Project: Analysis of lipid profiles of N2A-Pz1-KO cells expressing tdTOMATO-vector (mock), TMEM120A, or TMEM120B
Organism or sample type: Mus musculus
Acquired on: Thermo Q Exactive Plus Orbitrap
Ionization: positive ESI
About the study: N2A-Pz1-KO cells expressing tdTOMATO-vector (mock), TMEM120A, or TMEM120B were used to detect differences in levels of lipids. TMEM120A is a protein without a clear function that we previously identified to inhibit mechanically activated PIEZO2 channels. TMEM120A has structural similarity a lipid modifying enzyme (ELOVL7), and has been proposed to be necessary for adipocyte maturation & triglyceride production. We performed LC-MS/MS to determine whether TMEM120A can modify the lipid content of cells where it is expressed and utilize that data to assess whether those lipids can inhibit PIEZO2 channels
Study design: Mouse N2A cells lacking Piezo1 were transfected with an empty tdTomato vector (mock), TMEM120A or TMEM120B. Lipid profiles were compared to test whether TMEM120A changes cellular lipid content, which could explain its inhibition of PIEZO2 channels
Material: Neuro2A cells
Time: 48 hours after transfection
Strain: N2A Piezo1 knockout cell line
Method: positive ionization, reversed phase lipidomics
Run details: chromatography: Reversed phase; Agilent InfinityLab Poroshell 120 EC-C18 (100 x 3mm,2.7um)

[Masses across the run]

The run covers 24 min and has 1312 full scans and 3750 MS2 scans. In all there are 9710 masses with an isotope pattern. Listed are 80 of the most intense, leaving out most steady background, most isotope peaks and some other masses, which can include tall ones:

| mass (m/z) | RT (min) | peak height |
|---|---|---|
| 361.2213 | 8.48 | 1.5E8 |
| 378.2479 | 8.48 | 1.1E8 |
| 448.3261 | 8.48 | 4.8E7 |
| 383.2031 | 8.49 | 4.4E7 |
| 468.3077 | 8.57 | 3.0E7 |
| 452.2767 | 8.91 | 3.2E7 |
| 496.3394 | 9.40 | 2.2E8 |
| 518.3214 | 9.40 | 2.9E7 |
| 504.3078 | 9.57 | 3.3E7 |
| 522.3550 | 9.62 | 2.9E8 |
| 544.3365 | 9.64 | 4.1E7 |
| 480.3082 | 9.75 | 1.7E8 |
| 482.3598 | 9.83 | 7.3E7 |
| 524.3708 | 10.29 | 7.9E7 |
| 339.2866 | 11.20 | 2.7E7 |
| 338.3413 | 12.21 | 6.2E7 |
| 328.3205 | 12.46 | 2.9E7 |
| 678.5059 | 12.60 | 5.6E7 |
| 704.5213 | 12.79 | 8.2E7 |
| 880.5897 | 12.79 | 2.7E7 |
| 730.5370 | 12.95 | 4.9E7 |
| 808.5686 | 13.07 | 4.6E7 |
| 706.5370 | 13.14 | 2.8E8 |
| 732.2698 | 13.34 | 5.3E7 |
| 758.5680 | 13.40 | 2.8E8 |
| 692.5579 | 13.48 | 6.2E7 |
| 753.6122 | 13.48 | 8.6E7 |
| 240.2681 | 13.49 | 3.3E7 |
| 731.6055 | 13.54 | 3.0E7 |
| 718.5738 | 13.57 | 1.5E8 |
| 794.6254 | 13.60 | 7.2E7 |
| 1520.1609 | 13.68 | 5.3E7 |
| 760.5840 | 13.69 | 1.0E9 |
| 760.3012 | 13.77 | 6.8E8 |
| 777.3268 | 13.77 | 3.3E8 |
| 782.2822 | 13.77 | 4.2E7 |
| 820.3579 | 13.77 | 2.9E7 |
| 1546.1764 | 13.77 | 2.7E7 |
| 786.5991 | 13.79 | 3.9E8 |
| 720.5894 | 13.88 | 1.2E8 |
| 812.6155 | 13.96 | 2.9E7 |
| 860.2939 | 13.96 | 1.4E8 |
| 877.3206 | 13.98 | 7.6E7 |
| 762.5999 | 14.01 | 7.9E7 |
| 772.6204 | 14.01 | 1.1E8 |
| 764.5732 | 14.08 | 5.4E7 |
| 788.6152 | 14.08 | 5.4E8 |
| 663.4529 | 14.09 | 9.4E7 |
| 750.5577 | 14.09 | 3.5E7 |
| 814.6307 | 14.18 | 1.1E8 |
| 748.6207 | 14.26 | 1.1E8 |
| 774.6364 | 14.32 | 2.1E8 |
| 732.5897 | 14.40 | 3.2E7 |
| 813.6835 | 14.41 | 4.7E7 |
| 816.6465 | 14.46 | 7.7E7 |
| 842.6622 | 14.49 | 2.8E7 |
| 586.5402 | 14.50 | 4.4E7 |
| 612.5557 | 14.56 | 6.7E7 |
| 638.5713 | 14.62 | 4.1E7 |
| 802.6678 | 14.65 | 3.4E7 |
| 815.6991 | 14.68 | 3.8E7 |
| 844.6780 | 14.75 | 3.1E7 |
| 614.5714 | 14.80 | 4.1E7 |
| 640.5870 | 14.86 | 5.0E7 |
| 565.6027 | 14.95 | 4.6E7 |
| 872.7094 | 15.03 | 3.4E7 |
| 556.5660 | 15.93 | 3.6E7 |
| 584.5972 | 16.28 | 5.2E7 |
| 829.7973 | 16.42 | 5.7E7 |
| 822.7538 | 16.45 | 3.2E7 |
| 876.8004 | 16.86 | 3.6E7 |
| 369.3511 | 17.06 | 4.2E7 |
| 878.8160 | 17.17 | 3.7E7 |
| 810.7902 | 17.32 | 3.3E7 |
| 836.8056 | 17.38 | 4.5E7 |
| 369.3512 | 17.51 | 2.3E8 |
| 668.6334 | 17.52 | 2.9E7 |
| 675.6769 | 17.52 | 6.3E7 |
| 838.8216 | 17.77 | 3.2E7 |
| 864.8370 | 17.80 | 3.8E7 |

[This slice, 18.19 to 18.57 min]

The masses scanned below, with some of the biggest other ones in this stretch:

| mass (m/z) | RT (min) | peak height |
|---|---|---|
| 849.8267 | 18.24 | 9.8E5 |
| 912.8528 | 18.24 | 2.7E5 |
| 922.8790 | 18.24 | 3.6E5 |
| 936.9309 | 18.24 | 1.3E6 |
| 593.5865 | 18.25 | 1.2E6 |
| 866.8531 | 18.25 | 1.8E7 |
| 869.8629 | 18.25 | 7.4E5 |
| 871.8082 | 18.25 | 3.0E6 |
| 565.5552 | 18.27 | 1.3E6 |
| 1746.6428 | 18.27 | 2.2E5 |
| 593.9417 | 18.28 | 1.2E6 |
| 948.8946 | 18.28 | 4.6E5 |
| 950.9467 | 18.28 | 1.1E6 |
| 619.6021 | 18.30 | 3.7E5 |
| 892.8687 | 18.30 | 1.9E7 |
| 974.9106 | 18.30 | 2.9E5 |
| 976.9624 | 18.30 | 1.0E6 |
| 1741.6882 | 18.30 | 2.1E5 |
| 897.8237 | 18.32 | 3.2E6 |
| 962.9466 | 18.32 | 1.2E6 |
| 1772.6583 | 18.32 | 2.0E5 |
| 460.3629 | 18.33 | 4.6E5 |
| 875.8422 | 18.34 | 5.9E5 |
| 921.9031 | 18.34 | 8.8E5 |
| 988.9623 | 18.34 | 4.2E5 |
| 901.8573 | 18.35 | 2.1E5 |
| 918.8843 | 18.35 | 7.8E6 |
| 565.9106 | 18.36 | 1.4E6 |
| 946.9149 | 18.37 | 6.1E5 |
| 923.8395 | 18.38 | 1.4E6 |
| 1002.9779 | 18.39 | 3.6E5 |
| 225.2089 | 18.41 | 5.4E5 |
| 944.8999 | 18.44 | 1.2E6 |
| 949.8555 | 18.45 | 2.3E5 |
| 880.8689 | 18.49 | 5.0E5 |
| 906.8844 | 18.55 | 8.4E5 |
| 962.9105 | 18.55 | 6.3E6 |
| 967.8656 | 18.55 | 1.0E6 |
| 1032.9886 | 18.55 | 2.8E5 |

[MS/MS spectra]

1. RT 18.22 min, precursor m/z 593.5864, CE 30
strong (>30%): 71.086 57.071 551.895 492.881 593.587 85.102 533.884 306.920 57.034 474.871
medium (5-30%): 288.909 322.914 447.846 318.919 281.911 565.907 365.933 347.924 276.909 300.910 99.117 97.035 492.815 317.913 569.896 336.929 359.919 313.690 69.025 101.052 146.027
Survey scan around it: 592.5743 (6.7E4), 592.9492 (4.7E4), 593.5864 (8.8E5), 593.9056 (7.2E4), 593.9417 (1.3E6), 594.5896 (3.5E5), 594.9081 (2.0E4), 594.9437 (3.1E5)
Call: Low-mass fragments fit 99.117 C7H15+, 85.102 C6H13+. No formula scored well. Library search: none. The spectrum may be mixed.

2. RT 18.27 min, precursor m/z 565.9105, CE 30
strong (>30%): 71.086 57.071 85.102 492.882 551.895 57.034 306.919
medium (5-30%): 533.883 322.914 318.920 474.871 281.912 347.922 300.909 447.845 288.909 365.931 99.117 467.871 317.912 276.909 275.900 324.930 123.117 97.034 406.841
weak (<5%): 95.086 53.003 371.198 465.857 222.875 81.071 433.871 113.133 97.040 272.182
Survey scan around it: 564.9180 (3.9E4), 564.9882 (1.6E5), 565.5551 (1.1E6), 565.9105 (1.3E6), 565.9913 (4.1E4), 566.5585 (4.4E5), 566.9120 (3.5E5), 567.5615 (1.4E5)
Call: Likely inorganic or metal-containing ion. This scan alone may not settle the call. Estimated probability 0.78.

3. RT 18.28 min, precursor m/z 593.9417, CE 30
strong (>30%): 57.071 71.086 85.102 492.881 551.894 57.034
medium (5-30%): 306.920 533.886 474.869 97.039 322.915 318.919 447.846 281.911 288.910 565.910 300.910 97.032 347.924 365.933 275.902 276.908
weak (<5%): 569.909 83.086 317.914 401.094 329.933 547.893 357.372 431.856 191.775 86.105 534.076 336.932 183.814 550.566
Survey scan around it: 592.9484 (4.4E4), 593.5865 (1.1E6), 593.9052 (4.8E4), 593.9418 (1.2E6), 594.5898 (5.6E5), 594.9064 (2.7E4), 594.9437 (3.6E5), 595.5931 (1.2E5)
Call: Likely inorganic or metal-containing ion. Estimated probability 0.80. The spectrum may be mixed.

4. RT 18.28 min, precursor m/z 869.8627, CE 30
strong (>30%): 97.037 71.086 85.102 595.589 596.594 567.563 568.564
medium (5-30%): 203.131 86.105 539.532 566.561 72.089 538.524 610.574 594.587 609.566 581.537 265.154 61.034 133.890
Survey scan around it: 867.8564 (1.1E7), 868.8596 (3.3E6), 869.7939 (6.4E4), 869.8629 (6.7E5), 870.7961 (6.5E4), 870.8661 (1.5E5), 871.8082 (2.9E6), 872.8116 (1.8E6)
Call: Low-mass fragments fit 85.102 C6H13+, 71.086 C5H11+. No formula scored well. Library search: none.

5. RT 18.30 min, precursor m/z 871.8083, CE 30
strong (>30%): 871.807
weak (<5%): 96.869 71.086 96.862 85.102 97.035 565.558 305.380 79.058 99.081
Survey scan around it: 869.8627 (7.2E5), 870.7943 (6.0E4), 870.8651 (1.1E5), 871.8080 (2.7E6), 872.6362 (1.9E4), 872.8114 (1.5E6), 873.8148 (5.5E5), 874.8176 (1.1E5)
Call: Ion formula probably C55H108NaO5+. This ion alone may not settle the call.

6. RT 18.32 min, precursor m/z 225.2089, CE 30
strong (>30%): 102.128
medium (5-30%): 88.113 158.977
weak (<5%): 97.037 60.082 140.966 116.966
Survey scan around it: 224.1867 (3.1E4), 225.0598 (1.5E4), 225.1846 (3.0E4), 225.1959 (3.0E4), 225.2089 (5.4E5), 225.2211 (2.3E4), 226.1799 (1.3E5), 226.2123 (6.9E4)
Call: Low-mass fragments fit 102.128 C6H16N+, 88.113 C5H14N+. No formula scored well. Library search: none.

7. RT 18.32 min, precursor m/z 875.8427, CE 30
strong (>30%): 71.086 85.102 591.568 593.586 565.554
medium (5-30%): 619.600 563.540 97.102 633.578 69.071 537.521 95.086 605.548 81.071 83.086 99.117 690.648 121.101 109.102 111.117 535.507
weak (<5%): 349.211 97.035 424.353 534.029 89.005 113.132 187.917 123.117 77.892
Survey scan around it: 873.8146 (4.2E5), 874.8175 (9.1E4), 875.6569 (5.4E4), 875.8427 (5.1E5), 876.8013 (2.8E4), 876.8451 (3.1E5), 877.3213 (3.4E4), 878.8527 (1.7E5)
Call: Ion formula probably C57H111O5+.
Peak formulas, by exact mass:
- m/z 69.071 C5H9+
- m/z 71.086 C5H11+
- m/z 81.071 C6H9+
- m/z 83.086 C6H11+
- m/z 85.102 C6H13+
- m/z 95.086 C7H11+
- m/z 97.102 C7H13+
- m/z 99.117 C7H15+
- m/z 109.102 C8H13+
- m/z 111.117 C8H15+
- m/z 121.101 C9H13+
- m/z 563.540 C37H71O3+

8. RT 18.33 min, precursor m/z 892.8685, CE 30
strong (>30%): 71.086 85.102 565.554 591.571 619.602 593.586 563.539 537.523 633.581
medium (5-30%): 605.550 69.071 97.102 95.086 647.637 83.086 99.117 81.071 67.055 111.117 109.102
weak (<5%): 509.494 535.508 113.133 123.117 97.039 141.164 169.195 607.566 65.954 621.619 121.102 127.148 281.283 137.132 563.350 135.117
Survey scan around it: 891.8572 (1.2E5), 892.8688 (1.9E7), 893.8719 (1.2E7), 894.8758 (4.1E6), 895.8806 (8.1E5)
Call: Appears at about the same time as scan 7, and together they fit one molecule, C57H110O5, as [M+H]+ there and [M+NH4]+ here. That would make the ion C57H114NO5+.

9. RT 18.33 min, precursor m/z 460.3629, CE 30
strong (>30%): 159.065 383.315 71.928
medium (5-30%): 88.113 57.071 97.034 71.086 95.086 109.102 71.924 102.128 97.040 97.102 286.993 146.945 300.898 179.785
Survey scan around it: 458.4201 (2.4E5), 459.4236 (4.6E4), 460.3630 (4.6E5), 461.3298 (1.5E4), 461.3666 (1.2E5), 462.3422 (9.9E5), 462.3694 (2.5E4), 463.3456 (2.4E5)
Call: Ion formula probably C25H50NO6+.
Peak formulas, by exact mass:
- m/z 57.071 C4H9+
- m/z 71.086 C5H11+
- m/z 95.086 C7H11+
- m/z 97.102 C7H13+
- m/z 109.102 C8H13+
- m/z 159.065 C7H11O4+

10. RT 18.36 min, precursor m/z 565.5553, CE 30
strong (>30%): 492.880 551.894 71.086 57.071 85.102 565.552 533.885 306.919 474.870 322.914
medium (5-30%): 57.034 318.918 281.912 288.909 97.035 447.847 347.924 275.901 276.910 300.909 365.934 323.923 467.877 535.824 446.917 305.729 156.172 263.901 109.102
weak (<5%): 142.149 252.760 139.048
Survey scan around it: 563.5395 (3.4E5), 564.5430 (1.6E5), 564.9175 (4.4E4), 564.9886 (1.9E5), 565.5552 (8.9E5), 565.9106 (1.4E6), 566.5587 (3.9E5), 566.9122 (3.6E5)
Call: Likely inorganic or metal-containing ion. Estimated probability 0.80. The spectrum may be mixed.

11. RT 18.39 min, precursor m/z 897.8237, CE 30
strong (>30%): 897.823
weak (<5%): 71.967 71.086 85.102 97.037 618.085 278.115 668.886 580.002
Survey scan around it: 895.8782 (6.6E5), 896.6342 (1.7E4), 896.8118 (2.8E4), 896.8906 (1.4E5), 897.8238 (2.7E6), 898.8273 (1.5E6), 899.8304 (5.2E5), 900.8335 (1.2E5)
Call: Appears at about the same time as scan 7, and the two masses fit one molecule, C57H110O5, as [M+H]+ there and [M+Na]+ here. So this ion is probably C57H110NaO5+.

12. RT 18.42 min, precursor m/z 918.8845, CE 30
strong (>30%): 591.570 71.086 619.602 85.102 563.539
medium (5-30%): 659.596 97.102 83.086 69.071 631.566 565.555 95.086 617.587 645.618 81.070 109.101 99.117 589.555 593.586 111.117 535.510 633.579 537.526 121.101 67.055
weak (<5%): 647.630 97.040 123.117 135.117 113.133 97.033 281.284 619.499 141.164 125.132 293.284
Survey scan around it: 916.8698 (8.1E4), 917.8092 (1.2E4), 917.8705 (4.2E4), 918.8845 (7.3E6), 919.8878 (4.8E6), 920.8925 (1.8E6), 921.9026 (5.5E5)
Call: The ion is C59H116NO5+. Estimated probability 0.97.
Peak formulas, by exact mass:
- m/z 67.055 C5H7+
- m/z 69.071 C5H9+
- m/z 71.086 C5H11+
- m/z 81.070 C6H9+
- m/z 83.086 C6H11+
- m/z 85.102 C6H13+
- m/z 95.086 C7H11+
- m/z 97.102 C7H13+
- m/z 99.117 C7H15+
- m/z 109.101 C8H13+
- m/z 111.117 C8H15+
- m/z 121.101 C9H13+
- m/z 535.510 C35H67O3+
- m/z 537.526 C35H69O3+
- m/z 565.555 C37H73O3+
- m/z 617.587 C41H77O3+
- m/z 645.618 C43H81O3+

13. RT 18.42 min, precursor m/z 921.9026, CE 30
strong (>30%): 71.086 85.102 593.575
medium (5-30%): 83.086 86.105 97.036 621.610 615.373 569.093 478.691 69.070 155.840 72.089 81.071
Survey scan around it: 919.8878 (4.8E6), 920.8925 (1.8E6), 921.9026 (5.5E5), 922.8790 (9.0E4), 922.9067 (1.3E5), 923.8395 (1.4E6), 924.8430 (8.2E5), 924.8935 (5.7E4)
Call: Low-mass fragments fit 85.102 C6H13+, 83.086 C6H11+, 69.070 C5H9+. No formula scored well. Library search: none.

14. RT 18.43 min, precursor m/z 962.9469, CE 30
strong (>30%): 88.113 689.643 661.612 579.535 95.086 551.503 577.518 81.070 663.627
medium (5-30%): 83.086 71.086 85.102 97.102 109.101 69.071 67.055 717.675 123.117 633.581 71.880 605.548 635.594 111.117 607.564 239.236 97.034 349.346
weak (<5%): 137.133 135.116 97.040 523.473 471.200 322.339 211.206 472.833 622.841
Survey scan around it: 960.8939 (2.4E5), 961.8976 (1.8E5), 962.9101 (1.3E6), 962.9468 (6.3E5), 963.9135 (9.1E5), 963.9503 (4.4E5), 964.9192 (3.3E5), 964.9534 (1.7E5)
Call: Low-mass fragments fit 123.117 C9H15+, 111.117 C8H15+, 109.101 C8H13+, 97.102 C7H13+, 95.086 C7H11+, 88.113 C5H14N+, 85.102 C6H13+, 83.086 C6H11+, 81.070 C6H9+. No formula scored well. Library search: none. The spectrum may be mixed.

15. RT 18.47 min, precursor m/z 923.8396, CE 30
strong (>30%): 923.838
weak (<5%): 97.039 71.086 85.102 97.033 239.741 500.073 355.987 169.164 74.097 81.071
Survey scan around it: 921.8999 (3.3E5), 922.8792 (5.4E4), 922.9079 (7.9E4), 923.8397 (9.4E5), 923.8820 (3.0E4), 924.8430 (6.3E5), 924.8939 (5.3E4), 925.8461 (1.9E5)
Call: Appears at about the same time as scan 12, and together they fit one molecule, C59H112O5, as [M+NH4]+ there and [M+Na]+ here. So this ion is probably C59H112NaO5+.

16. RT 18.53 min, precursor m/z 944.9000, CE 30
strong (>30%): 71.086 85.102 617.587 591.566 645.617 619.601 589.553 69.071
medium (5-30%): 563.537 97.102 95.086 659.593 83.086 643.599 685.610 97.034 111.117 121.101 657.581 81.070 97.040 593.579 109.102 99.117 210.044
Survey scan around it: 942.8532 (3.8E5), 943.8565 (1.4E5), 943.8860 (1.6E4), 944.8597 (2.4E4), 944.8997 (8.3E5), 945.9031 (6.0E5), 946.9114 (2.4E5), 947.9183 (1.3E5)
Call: Ion formula probably C61H118NO5+.
Peak formulas, by exact mass:
- m/z 69.071 C5H9+
- m/z 71.086 C5H11+
- m/z 81.070 C6H9+
- m/z 83.086 C6H11+
- m/z 85.102 C6H13+
- m/z 95.086 C7H11+
- m/z 97.102 C7H13+
- m/z 99.117 C7H15+
- m/z 109.102 C8H13+
- m/z 111.117 C8H15+
- m/z 121.101 C9H13+
- m/z 617.587 C41H77O3+

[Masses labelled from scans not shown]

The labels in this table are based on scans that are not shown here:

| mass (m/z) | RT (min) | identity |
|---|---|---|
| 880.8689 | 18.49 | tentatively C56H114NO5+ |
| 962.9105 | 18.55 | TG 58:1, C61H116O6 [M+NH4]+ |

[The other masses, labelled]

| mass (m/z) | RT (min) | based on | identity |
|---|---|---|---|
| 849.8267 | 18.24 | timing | probably [M+H]+ of the molecule that gives 871.8082 (tentatively C55H108O5) |
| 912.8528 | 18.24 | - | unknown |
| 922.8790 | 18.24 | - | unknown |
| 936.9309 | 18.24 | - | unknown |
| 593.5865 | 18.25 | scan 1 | unknown |
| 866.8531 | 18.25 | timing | probably [M+NH4]+ of the molecule that gives 871.8082 (tentatively C55H108O5) |
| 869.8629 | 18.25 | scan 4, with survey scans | probably an isotope peak of 866.8531 |
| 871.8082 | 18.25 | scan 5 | tentatively C55H108NaO5+, which with 849.8267 and 866.8531 fits [M+Na]+ of C55H108O5 |
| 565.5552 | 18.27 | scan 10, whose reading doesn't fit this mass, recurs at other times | unknown (perhaps background, or a peak's tail) |
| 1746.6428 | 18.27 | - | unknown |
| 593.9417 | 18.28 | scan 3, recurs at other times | probably an inorganic or metal-containing ion (perhaps background, or a peak's tail) |
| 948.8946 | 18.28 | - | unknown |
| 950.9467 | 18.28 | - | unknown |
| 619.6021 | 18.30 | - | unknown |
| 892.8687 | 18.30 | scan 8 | tentatively C57H114NO5+, which with 875.8422, 897.8237 and 1772.6583 fits [M+NH4]+ of C57H110O5 |
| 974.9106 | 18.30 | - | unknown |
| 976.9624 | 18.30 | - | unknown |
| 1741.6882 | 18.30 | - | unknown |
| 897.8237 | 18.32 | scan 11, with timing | probably [M+Na]+ of the molecule that gives 892.8687 (tentatively C57H110O5) |
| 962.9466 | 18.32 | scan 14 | unknown |
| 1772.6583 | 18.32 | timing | probably [2M+Na]+ of the molecule that gives 892.8687 (tentatively C57H110O5) |
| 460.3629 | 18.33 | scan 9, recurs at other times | tentatively C25H50NO6+ (perhaps background, or a peak's tail) |
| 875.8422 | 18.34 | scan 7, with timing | probably [M+H]+ of the molecule that gives 892.8687 (tentatively C57H110O5) |
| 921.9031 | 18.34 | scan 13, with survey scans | probably an isotope peak of 918.8843 |
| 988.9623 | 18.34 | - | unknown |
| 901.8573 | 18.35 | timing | probably [M+H]+ of the molecule that gives 918.8843 (C59H112O5) |
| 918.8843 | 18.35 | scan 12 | C59H116NO5+, which with 901.8573 and 923.8395 fits [M+NH4]+ of C59H112O5 |
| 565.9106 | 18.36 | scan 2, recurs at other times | probably an inorganic or metal-containing ion (perhaps background, or a peak's tail) |
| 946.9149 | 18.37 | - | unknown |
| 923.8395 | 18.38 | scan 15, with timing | probably [M+Na]+ of the molecule that gives 918.8843 (C59H112O5) |
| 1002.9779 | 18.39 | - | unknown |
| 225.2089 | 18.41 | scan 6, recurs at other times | unknown (perhaps background, or a peak's tail) |
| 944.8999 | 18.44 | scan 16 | tentatively C61H118NO5+ |
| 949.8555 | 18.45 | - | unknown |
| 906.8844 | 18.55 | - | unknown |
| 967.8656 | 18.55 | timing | probably [M+Na]+ of the molecule that gives 962.9105 (TG 58:1) |
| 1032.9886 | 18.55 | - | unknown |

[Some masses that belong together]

- At 18.25 min, 3 masses probably come from one molecule, C55H108O5: 871.8082 [M+Na]+, 849.8267 [M+H]+ and 866.8531 [M+NH4]+.
- At 18.30 min, 4 masses probably come from one molecule, C57H110O5: 892.8687 [M+NH4]+, 875.8422 [M+H]+, 897.8237 [M+Na]+ and 1772.6583 [2M+Na]+.
- At 18.35 min, 3 masses probably come from one molecule, C59H112O5: 918.8843 [M+NH4]+, 901.8573 [M+H]+ and 923.8395 [M+Na]+.
- At 18.55 min, 2 masses probably come from one molecule, TG 58:1 (C61H116O6): 962.9105 [M+NH4]+ and 967.8656 [M+Na]+.